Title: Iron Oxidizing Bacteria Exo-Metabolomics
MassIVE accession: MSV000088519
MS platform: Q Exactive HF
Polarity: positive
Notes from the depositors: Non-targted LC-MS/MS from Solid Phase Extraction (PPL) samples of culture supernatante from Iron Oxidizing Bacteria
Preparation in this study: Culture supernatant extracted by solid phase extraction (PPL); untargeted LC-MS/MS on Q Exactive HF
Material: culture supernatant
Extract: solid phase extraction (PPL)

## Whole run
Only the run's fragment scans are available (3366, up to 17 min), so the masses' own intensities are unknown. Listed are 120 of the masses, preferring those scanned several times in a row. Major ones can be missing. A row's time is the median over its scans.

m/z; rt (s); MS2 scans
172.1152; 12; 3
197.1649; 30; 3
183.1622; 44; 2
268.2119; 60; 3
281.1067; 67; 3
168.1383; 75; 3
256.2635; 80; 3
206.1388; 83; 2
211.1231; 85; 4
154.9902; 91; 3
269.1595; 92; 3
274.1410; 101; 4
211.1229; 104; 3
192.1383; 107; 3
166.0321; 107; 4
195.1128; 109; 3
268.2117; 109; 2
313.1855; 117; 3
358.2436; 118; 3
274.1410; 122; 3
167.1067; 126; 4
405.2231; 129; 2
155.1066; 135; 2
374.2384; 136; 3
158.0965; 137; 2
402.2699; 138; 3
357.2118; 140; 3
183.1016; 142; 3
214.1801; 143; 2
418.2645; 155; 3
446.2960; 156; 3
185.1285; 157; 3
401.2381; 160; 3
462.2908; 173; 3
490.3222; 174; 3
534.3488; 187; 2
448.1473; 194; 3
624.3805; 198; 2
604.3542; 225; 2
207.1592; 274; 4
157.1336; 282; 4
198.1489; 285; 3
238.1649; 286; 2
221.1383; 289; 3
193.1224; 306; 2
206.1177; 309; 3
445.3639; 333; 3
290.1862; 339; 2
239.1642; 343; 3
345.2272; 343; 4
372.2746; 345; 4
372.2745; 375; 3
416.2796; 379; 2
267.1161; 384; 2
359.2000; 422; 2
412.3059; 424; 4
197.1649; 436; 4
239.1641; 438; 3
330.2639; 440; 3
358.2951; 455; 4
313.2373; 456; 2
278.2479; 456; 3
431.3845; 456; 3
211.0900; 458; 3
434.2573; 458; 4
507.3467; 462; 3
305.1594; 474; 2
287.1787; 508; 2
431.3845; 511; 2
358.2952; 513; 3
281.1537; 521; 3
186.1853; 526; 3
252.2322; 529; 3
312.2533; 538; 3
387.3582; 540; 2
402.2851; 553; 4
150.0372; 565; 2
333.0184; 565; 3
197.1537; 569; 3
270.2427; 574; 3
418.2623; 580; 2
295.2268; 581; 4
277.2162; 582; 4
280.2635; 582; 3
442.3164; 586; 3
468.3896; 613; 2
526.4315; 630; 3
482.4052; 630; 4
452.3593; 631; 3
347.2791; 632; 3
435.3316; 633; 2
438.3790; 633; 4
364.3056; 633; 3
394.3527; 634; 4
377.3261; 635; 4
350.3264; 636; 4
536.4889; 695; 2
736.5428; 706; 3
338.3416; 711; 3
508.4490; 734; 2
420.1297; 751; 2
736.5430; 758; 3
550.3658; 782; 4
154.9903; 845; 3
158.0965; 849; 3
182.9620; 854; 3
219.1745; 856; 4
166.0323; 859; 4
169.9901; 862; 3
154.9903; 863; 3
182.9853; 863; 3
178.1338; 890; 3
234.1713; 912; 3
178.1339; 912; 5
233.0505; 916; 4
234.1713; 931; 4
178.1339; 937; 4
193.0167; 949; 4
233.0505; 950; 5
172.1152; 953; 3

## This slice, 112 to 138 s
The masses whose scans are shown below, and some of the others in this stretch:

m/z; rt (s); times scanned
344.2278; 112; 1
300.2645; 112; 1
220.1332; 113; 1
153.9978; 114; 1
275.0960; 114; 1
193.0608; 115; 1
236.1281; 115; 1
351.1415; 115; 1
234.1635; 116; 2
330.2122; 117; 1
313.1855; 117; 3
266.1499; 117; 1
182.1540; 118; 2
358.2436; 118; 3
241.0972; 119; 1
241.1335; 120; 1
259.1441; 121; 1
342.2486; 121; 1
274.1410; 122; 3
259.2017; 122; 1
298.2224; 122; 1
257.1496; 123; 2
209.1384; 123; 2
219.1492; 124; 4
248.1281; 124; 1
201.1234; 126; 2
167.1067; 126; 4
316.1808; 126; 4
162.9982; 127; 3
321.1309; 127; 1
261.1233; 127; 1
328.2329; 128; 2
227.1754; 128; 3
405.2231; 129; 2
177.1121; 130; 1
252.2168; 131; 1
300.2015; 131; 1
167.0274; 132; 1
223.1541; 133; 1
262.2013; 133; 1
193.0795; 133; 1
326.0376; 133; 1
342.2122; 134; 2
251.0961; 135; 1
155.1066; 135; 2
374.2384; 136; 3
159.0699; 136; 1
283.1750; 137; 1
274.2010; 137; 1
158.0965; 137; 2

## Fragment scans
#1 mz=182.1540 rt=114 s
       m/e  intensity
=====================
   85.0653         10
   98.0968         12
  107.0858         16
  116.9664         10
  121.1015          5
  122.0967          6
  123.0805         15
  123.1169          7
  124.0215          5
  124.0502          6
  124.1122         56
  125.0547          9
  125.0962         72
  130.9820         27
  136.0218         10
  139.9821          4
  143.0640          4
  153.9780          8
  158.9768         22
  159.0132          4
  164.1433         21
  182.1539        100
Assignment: Composition C11H20NO+; not identified further. Possibly formed in the source. (p = 0.99).
Fragment ions: m/z 85.0653 C5H9O+ (C6H11N lost); m/z 98.0968 C6H12N+ (C5H8O lost); m/z 107.0858 C8H11+ (C3H9NO lost); m/z 121.1015 C9H13+ (C2H7NO lost); m/z 122.0967 C8H12N+ (C3H8O lost); m/z 123.0805 C8H11O+ (C3H9N lost); m/z 123.1169 C9H15+ (C2H5NO lost); m/z 124.1122 C8H14N+ (C3H6O lost); m/z 125.0962 C8H13O+ (C3H7N lost); m/z 164.1433 C11H18N+ (H2O lost); m/z 182.1539 C11H20NO+ (precursor)

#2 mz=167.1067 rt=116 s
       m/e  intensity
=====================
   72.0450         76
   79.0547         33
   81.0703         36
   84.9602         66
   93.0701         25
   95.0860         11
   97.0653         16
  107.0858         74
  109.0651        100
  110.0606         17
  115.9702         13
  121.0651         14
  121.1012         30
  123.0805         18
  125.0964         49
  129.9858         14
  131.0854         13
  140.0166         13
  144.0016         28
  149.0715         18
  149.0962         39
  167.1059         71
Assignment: Composition C10H15O2+; not identified further. (p = 0.99).
Fragment ions: m/z 79.0547 C6H7+ (C4H8O2 lost); m/z 81.0703 C6H9+ (C4H6O2 lost); m/z 93.0701 C7H9+ (C3H6O2 lost); m/z 95.0860 C7H11+ (C3H4O2 lost); m/z 97.0653 C6H9O+ (C4H6O lost); m/z 107.0858 C8H11+ (C2H4O2 lost); m/z 109.0651 C7H9O+ (C3H6O lost); m/z 121.0651 C8H9O+ (C2H6O lost); m/z 121.1012 C9H13+ (CH2O2 lost); m/z 123.0805 C8H11O+ (C2H4O lost); m/z 125.0964 C8H13O+ (C2H2O lost); m/z 131.0854 C10H11+ (2 H2O lost); m/z 149.0962 C10H13O+ (H2O lost); m/z 167.1059 C10H15O2+ (precursor)

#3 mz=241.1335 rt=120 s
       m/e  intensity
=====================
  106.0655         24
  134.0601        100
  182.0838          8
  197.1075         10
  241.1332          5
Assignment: [M+H]+ of C15H16N2O; best candidate, uncertain: 1,3-Dimethyl-1,3-diphenylurea, CN(C(=O)N(C)c1ccccc1)c1ccccc1. (p = 0.69). Class: Benzene and substituted derivatives.
Chance of each structure for C15H16N2O [M+H]+: 0.69 1,3-Dimethyl-1,3-diphenylurea, CN(C(=O)N(C)c1ccccc1)c1ccccc1; 0.31 not listed
Fragment ions: m/z 106.0655 C7H8N+ (C8H9NO lost); m/z 134.0601 C8H8NO+ (C7H9N lost); m/z 197.1075 C13H13N2+ (C2H4O lost); m/z 241.1332 C15H17N2O+ (precursor)

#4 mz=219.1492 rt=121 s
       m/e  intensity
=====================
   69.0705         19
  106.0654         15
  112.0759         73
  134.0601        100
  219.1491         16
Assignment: Likely formula C13H18N2O ([M+H]+, ion C13H19N2O+). (p = 0.96).
Chance of each structure for C13H18N2O [M+H]+: 0.17 N-methyl-N-phenylpiperidine-1-carboxamide, CN(C(=O)N1CCCCC1)c1ccccc1; 0.83 not listed
Fragment ions: m/z 69.0705 C5H9+ (C8H10N2O lost); m/z 106.0654 C7H8N+ (C6H11NO lost); m/z 112.0759 C6H10NO+ (C7H9N lost); m/z 134.0601 C8H8NO+ (C5H11N lost); m/z 219.1491 C13H19N2O+ (precursor)

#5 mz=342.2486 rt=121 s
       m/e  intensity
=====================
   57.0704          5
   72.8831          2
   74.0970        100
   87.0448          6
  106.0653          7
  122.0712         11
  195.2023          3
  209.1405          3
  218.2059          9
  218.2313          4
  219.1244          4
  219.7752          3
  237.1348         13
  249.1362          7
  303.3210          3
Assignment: By mass alone: 122.0712 C6H8N3+, 106.0653 C7H8N+, 74.0970 C4H12N+, 57.0704 C4H9+. No formula scored well. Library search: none.

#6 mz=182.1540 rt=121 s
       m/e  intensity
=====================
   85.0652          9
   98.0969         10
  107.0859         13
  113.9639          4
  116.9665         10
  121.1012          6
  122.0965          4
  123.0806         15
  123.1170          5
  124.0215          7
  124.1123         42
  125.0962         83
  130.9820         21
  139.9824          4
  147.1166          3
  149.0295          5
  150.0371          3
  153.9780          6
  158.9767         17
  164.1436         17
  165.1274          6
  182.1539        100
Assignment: Composition C11H20NO+; not identified further. Possibly formed in the source. (p = 0.99).
Fragment ions: m/z 85.0652 C5H9O+ (C6H11N lost); m/z 98.0969 C6H12N+ (C5H8O lost); m/z 107.0859 C8H11+ (C3H9NO lost); m/z 121.1012 C9H13+ (C2H7NO lost); m/z 122.0965 C8H12N+ (C3H8O lost); m/z 123.0806 C8H11O+ (C3H9N lost); m/z 123.1170 C9H15+ (C2H5NO lost); m/z 124.1123 C8H14N+ (C3H6O lost); m/z 125.0962 C8H13O+ (C3H7N lost); m/z 164.1436 C11H18N+ (H2O lost); m/z 165.1274 C11H17O+ (NH3 lost); m/z 182.1539 C11H20NO+ (precursor)

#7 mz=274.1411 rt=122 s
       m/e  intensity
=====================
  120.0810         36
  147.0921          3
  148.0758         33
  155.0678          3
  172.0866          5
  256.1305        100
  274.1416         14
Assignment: Ion C12H16N7O+; neutral C12H15N7O, RDBE 9; structure open.
Fragment ions: m/z 120.0810 C8H10N+ (C4H6N6O lost); m/z 172.0866 C10H10N3+ (C2H6N4O lost); m/z 256.1305 C12H14N7+ (H2O lost); m/z 274.1416 C12H16N7O+ (precursor)

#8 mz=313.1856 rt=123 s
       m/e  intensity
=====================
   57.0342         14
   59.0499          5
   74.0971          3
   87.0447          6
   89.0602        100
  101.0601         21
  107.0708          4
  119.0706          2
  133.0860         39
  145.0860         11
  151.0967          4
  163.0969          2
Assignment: Likely formula C13H28O8 ([M+H]+, ion C13H29O8+). (p = 0.99). Class: Glycerolipids.
Chance of each structure for C13H28O8 [M+H]+: 0.13 OCCOCCOCCOCC(O)COCCOCCO (in silico); 0.08 OCCOCCOCCOCC(CO)OCCOCCO; 0.04 OCCOCCOCC(COCCO)OCCOCCO; 0.03 pentaerythritol ethoxylate (3/4 EO/OH), OCCOCC(COCCO)(COCCO)COCCO; 0.72 not listed
Fragment ions: m/z 57.0342 C3H5O+; m/z 59.0499 C3H7O+; m/z 87.0447 C4H7O2+; m/z 89.0602 C4H9O2+; m/z 101.0601 C5H9O2+; m/z 133.0860 C6H13O3+ (C7H16O5 lost); m/z 145.0860 C7H13O3+

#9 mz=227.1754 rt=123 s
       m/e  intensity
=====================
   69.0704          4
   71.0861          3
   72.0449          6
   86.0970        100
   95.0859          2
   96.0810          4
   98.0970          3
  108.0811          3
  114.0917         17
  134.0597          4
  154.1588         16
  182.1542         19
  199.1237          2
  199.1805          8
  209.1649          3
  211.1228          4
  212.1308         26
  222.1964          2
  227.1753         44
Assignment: Composition C12H23N2O2+; not identified further. (p = 1.00). Class: Carboxylic acids and derivatives.
Fragment ions: m/z 72.0449 C3H6NO+ (C9H17NO lost); m/z 86.0970 C5H12N+ (C7H11NO2 lost); m/z 96.0810 C6H10N+ (C6H13NO2 lost); m/z 114.0917 C6H12NO+ (C6H11NO lost); m/z 154.1588 C10H20N+ (C2H3NO2 lost); m/z 182.1542 C11H20NO+ (CH3NO lost); m/z 199.1805 C11H23N2O+ (CO lost); m/z 227.1753 C12H23N2O2+ (precursor)

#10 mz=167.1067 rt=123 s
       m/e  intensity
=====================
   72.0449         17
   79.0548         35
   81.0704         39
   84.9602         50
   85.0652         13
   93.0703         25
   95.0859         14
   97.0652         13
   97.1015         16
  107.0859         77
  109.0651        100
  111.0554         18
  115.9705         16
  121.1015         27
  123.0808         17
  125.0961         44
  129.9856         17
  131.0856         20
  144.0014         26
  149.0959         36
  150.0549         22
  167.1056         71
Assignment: Composition C10H15O2+; not identified further. (p = 1.00).
Fragment ions: m/z 79.0548 C6H7+ (C4H8O2 lost); m/z 81.0704 C6H9+ (C4H6O2 lost); m/z 85.0652 C5H9O+ (C5H6O lost); m/z 93.0703 C7H9+ (C3H6O2 lost); m/z 95.0859 C7H11+ (C3H4O2 lost); m/z 97.0652 C6H9O+ (C4H6O lost); m/z 97.1015 C7H13+ (C3H2O2 lost); m/z 107.0859 C8H11+ (C2H4O2 lost); m/z 109.0651 C7H9O+ (C3H6O lost); m/z 121.1015 C9H13+ (CH2O2 lost); m/z 123.0808 C8H11O+ (C2H4O lost); m/z 125.0961 C8H13O+ (C2H2O lost); m/z 131.0856 C10H11+ (2 H2O lost); m/z 149.0959 C10H13O+ (H2O lost); m/z 167.1056 C10H15O2+ (precursor)

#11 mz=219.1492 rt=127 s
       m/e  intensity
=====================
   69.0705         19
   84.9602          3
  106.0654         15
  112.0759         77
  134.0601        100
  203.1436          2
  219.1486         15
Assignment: Likely formula C13H18N2O ([M+H]+, ion C13H19N2O+). (p = 0.96).
Chance of each structure for C13H18N2O [M+H]+: 0.17 N-methyl-N-phenylpiperidine-1-carboxamide, CN(C(=O)N1CCCCC1)c1ccccc1; 0.83 not listed
Fragment ions: m/z 69.0705 C5H9+ (C8H10N2O lost); m/z 106.0654 C7H8N+ (C6H11NO lost); m/z 112.0759 C6H10NO+ (C7H9N lost); m/z 134.0601 C8H8NO+ (C5H11N lost); m/z 219.1486 C13H19N2O+ (precursor)

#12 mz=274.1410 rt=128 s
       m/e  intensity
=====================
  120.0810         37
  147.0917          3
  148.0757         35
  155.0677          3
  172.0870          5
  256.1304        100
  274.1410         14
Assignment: Neutral losses: H2O to 256.1304. By mass alone: 148.0757 C9H10NO+, 120.0810 C8H10N+. No formula scored well. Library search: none.

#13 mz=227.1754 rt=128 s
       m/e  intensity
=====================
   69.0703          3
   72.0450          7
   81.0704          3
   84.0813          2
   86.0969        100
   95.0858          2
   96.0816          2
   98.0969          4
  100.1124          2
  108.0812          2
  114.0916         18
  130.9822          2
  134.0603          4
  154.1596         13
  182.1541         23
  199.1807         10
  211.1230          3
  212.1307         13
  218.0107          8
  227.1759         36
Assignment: Composition C12H23N2O2+; not identified further. (p = 1.00). Class: Carboxylic acids and derivatives.
Fragment ions: m/z 72.0450 C3H6NO+ (C9H17NO lost); m/z 86.0969 C5H12N+ (C7H11NO2 lost); m/z 98.0969 C6H12N+ (C6H11NO2 lost); m/z 114.0916 C6H12NO+ (C6H11NO lost); m/z 154.1596 C10H20N+ (C2H3NO2 lost); m/z 182.1541 C11H20NO+ (CH3NO lost); m/z 199.1807 C11H23N2O+ (CO lost); m/z 227.1759 C12H23N2O2+ (precursor)

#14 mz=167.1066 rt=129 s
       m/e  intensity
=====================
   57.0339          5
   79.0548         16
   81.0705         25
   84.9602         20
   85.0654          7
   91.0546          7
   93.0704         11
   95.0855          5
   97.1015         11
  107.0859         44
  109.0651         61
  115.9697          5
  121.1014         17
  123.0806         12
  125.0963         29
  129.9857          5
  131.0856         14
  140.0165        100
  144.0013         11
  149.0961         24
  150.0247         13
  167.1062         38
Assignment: Composition C10H15O2+; not identified further. (p = 1.00).
Fragment ions: m/z 57.0339 C3H5O+ (C7H10O lost); m/z 79.0548 C6H7+ (C4H8O2 lost); m/z 81.0705 C6H9+ (C4H6O2 lost); m/z 85.0654 C5H9O+ (C5H6O lost); m/z 91.0546 C7H7+ (C3H8O2 lost); m/z 93.0704 C7H9+ (C3H6O2 lost); m/z 95.0855 C7H11+ (C3H4O2 lost); m/z 97.1015 C7H13+ (C3H2O2 lost); m/z 107.0859 C8H11+ (C2H4O2 lost); m/z 109.0651 C7H9O+ (C3H6O lost); m/z 121.1014 C9H13+ (CH2O2 lost); m/z 123.0806 C8H11O+ (C2H4O lost); m/z 125.0963 C8H13O+ (C2H2O lost); m/z 131.0856 C10H11+ (2 H2O lost); m/z 149.0961 C10H13O+ (H2O lost); m/z 167.1062 C10H15O2+ (precursor)

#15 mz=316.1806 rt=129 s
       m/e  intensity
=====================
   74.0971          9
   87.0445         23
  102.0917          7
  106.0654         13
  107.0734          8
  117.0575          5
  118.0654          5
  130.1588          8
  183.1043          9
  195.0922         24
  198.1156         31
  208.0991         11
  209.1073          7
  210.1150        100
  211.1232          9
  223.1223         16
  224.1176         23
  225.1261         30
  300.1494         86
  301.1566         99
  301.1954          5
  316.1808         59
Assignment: Best ion formula, uncertain: C21H22N3+. (p = 0.77).
Chance of each structure for C21H21N3 [M+H]+: 0.27 CC1=CC(=C(c2ccc(N)cc2)c2ccc(N)c(C)c2)C=CC1=N; 0.04 CN=C1C=CC(=C(c2ccc(N)cc2)c2ccc(NC)cc2)C=C1; 0.69 not listed
Fragment ions: m/z 74.0971 C4H12N+; m/z 106.0654 C7H8N+; m/z 118.0654 C8H8N+ (C13H14N2 lost); m/z 195.0922 C13H11N2+ (C8H11N lost); m/z 198.1156 C13H14N2+•; m/z 208.0991 C14H12N2+•; m/z 209.1073 C14H13N2+ (C7H9N lost); m/z 210.1150 C14H14N2+•; m/z 211.1232 C14H15N2+ (C7H7N lost); m/z 225.1261 C14H15N3+•; m/z 300.1494 C20H18N3+ (CH4 lost); m/z 316.1808 C21H22N3+ (precursor)

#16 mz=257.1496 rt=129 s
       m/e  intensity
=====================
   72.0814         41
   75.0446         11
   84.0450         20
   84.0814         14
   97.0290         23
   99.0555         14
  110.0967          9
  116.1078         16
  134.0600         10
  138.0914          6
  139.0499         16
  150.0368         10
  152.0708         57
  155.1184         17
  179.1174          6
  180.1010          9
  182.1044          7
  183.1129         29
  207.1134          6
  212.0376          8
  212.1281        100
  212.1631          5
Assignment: Likely formula C12H20N2O4 ([M+H]+, ion C12H21N2O4+). (p = 0.85).
Fragment ions: m/z 72.0814 C4H10N+ (C8H11NO4 lost); m/z 75.0446 C3H7O2+ (C9H14N2O2 lost); m/z 84.0450 C4H6NO+ (C8H15NO3 lost); m/z 84.0814 C5H10N+ (C7H11NO4 lost); m/z 97.0290 C5H5O2+ (C7H16N2O2 lost); m/z 99.0555 C4H7N2O+ (C8H14O3 lost); m/z 110.0967 C7H12N+ (C5H9NO4 lost); m/z 116.1078 C6H14NO+ (C6H7NO3 lost); m/z 134.0600 C8H8NO+; m/z 138.0914 C8H12NO+ (C4H9NO3 lost); m/z 139.0499 C6H7N2O2+ (C6H14O2 lost); m/z 152.0708 C8H10NO2+ (C4H11NO2 lost); m/z 155.1184 C8H15N2O+ (C4H6O3 lost); m/z 179.1174 C10H15N2O+ (C2H6O3 lost); m/z 183.1129 C9H15N2O2+ (C3H6O2 lost); m/z 207.1134 C11H15N2O2+; m/z 212.1281 C11H18NO3+ (CH3NO lost)

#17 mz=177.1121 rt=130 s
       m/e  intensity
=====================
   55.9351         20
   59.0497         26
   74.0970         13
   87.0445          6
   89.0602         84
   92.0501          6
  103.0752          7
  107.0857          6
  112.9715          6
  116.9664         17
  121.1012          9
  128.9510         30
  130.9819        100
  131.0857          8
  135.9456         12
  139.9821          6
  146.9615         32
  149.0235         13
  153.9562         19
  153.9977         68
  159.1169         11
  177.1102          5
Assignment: Best ion formula, uncertain: C8H17O4+. Much of the strong signal is not assigned to this ion.

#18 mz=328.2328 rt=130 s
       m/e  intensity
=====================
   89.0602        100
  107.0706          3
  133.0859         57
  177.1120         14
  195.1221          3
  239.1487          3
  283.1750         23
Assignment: [M+NH4]+ of C14H30O7; best candidate, uncertain: CCOCCOCCOCCOCCOCCOCCO. (p = 0.63). Class: Organooxygen compounds.
Chance of each structure for C14H30O7 [M+NH4]+: 0.63 CCOCCOCCOCCOCCOCCOCCO; 0.37 not listed
Fragment ions: m/z 89.0602 C4H9O2+; m/z 133.0859 C6H13O3+; m/z 177.1120 C8H17O4+; m/z 283.1750 C12H27O7+ (C2H7N lost)

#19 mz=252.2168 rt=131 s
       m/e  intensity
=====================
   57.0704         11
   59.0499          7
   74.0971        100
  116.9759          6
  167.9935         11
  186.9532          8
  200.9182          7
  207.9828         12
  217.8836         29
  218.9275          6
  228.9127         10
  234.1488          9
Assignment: By mass alone: 74.0971 C4H12N+. No formula scored well. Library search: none.

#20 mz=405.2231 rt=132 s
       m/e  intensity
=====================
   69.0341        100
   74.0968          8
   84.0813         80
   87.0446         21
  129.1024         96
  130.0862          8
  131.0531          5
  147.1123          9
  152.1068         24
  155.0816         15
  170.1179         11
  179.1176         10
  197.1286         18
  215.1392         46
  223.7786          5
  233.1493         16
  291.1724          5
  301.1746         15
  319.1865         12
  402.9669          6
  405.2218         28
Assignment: Likely formula C18H32N2O8 ([M+H]+, ion C18H33N2O8+). (p = 0.98). Class: Peptidomimetics.
Fragment ions: m/z 69.0341 C4H5O+; m/z 74.0968 C4H12N+; m/z 84.0813 C5H10N+; m/z 87.0446 C4H7O2+; m/z 129.1024 C6H13N2O+; m/z 130.0862 C6H12NO2+; m/z 147.1123 C6H15N2O2+; m/z 152.1068 C9H14NO+; m/z 155.0816 C7H11N2O2+; m/z 170.1179 C9H16NO2+; m/z 179.1176 C10H15N2O+; m/z 197.1286 C10H17N2O2+; m/z 215.1392 C10H19N2O3+ (C8H14O5 lost); m/z 233.1493 C10H21N2O4+ (C8H12O4 lost); m/z 319.1865 C14H27N2O6+ (C4H6O2 lost); m/z 405.2218 C18H33N2O8+ (precursor)

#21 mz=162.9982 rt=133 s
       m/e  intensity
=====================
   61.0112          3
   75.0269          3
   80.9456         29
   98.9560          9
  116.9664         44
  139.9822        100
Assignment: Likely inorganic or metal-containing ion. (p = 0.80)

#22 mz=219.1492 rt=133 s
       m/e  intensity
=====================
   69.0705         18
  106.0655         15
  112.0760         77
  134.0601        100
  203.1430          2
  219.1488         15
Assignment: Likely formula C13H18N2O ([M+H]+, ion C13H19N2O+). (p = 0.96).
Chance of each structure for C13H18N2O [M+H]+: 0.17 N-methyl-N-phenylpiperidine-1-carboxamide, CN(C(=O)N1CCCCC1)c1ccccc1; 0.83 not listed
Fragment ions: m/z 69.0705 C5H9+ (C8H10N2O lost); m/z 106.0655 C7H8N+ (C6H11NO lost); m/z 112.0760 C6H10NO+ (C7H9N lost); m/z 134.0601 C8H8NO+ (C5H11N lost); m/z 219.1488 C13H19N2O+ (precursor)

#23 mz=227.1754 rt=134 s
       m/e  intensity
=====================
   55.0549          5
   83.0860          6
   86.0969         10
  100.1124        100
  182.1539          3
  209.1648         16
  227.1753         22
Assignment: Composition C12H23N2O2+; not identified further. (p = 1.00).
Fragment ions: m/z 55.0549 C4H7+ (C8H16N2O2 lost); m/z 83.0860 C6H11+ (C6H12N2O2 lost); m/z 86.0969 C5H12N+ (C7H11NO2 lost); m/z 100.1124 C6H14N+ (C6H9NO2 lost); m/z 209.1648 C12H21N2O+ (H2O lost); m/z 227.1753 C12H23N2O2+ (precursor)

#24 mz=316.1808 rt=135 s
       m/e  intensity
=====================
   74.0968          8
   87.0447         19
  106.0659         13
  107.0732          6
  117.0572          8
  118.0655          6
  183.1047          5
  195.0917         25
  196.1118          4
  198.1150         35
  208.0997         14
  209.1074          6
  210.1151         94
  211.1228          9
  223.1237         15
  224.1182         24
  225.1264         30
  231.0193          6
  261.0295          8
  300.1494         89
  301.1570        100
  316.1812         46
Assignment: Best ion formula, uncertain: C21H22N3+. (p = 0.77).
Chance of each structure for C21H21N3 [M+H]+: 0.27 CC1=CC(=C(c2ccc(N)cc2)c2ccc(N)c(C)c2)C=CC1=N; 0.04 CN=C1C=CC(=C(c2ccc(N)cc2)c2ccc(NC)cc2)C=C1; 0.69 not listed
Fragment ions: m/z 74.0968 C4H12N+; m/z 106.0659 C7H8N+; m/z 118.0655 C8H8N+ (C13H14N2 lost); m/z 195.0917 C13H11N2+ (C8H11N lost); m/z 196.1118 C14H14N+ (C7H8N2 lost); m/z 198.1150 C13H14N2+•; m/z 208.0997 C14H12N2+•; m/z 209.1074 C14H13N2+ (C7H9N lost); m/z 210.1151 C14H14N2+•; m/z 211.1228 C14H15N2+ (C7H7N lost); m/z 223.1237 C15H15N2+ (C6H7N lost); m/z 224.1182 C14H14N3+ (C7H8 lost); m/z 225.1264 C14H15N3+•; m/z 300.1494 C20H18N3+ (CH4 lost); m/z 316.1812 C21H22N3+ (precursor)

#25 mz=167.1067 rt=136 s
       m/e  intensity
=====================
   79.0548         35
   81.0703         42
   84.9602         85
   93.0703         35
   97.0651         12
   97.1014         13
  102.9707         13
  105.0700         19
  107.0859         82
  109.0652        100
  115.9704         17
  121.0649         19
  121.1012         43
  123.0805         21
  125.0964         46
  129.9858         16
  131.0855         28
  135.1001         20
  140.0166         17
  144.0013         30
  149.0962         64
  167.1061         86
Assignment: Composition C10H15O2+; not identified further. (p = 1.00).
Fragment ions: m/z 79.0548 C6H7+ (C4H8O2 lost); m/z 81.0703 C6H9+ (C4H6O2 lost); m/z 93.0703 C7H9+ (C3H6O2 lost); m/z 97.0651 C6H9O+ (C4H6O lost); m/z 97.1014 C7H13+ (C3H2O2 lost); m/z 105.0700 C8H9+ (C2H6O2 lost); m/z 107.0859 C8H11+ (C2H4O2 lost); m/z 109.0652 C7H9O+ (C3H6O lost); m/z 121.0649 C8H9O+ (C2H6O lost); m/z 121.1012 C9H13+ (CH2O2 lost); m/z 123.0805 C8H11O+ (C2H4O lost); m/z 125.0964 C8H13O+ (C2H2O lost); m/z 131.0855 C10H11+ (2 H2O lost); m/z 149.0962 C10H13O+ (H2O lost); m/z 167.1061 C10H15O2+ (precursor)

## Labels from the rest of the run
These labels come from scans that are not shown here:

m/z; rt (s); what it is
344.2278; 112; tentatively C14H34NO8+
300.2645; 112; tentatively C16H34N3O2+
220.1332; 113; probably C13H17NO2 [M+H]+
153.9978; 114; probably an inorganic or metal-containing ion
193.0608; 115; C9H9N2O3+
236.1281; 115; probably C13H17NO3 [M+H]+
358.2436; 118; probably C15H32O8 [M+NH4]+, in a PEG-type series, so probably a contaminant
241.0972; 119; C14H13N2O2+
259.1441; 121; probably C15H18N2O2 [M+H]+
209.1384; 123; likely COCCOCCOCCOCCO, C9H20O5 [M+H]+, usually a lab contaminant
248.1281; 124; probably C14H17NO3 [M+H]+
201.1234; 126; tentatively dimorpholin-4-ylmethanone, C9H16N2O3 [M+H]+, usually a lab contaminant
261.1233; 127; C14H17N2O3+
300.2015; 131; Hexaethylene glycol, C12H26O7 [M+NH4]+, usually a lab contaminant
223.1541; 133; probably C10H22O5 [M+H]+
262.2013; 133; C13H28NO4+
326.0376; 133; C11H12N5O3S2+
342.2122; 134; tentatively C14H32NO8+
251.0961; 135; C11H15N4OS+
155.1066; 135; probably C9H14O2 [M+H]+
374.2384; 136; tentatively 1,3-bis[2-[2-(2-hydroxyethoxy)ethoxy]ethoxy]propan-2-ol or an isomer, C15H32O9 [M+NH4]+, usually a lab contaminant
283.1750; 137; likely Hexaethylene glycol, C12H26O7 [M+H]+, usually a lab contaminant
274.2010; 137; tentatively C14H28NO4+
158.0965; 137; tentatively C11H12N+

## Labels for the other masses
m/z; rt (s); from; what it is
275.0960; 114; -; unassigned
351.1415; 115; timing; probably [M+K]+ of the molecule that gives 313.1855 (C13H28O8), in a PEG-type series, so probably a contaminant
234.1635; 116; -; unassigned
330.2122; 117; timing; probably [M+NH4]+ of the molecule that gives 313.1855 (C13H28O8), in a PEG-type series, so probably a contaminant
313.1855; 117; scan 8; probably C13H28O8 [M+H]+, in a PEG-type series, so probably a contaminant
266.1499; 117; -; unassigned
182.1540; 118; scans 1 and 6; C11H20NO+
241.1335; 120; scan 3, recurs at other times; tentatively 1,3-Dimethyl-1,3-diphenylurea, C15H16N2O [M+H]+ (perhaps background, or a peak's tail)
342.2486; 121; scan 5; unassigned
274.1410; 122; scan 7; C12H16N7O+
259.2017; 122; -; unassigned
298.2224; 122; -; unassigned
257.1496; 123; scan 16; probably C12H20N2O4 [M+H]+
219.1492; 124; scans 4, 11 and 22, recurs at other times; probably C13H18N2O [M+H]+ (perhaps background, or a peak's tail)
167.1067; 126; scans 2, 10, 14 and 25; C10H15O2+
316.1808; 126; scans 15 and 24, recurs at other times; tentatively C21H22N3+ (perhaps background, or a peak's tail)
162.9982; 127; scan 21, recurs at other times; probably an inorganic or metal-containing ion (perhaps background, or a peak's tail)
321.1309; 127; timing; probably [M+K]+ of the molecule that gives 300.2015 (Hexaethylene glycol), usually a lab contaminant
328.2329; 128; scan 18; tentatively CCOCCOCCOCCOCCOCCOCCO, C14H30O7 [M+NH4]+, usually a lab contaminant
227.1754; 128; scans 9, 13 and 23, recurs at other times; C12H23N2O2+ (perhaps background, or a peak's tail)
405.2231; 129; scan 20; probably C18H32N2O8 [M+H]+
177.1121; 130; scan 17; tentatively C8H17O4+ (the spectrum may be mixed)
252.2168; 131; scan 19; unassigned
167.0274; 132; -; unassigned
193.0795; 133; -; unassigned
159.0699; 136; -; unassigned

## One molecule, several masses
- At 117 s, 3 masses probably come from one molecule, C13H28O8, in a PEG-type series, so probably a contaminant: 313.1855 [M+H]+, 330.2122 [M+NH4]+ and 351.1415 [M+K]+.
- At 131 s, 2 masses probably come from one molecule, Hexaethylene glycol (C12H26O7), usually a lab contaminant: 300.2015 [M+NH4]+ and 321.1309 [M+K]+.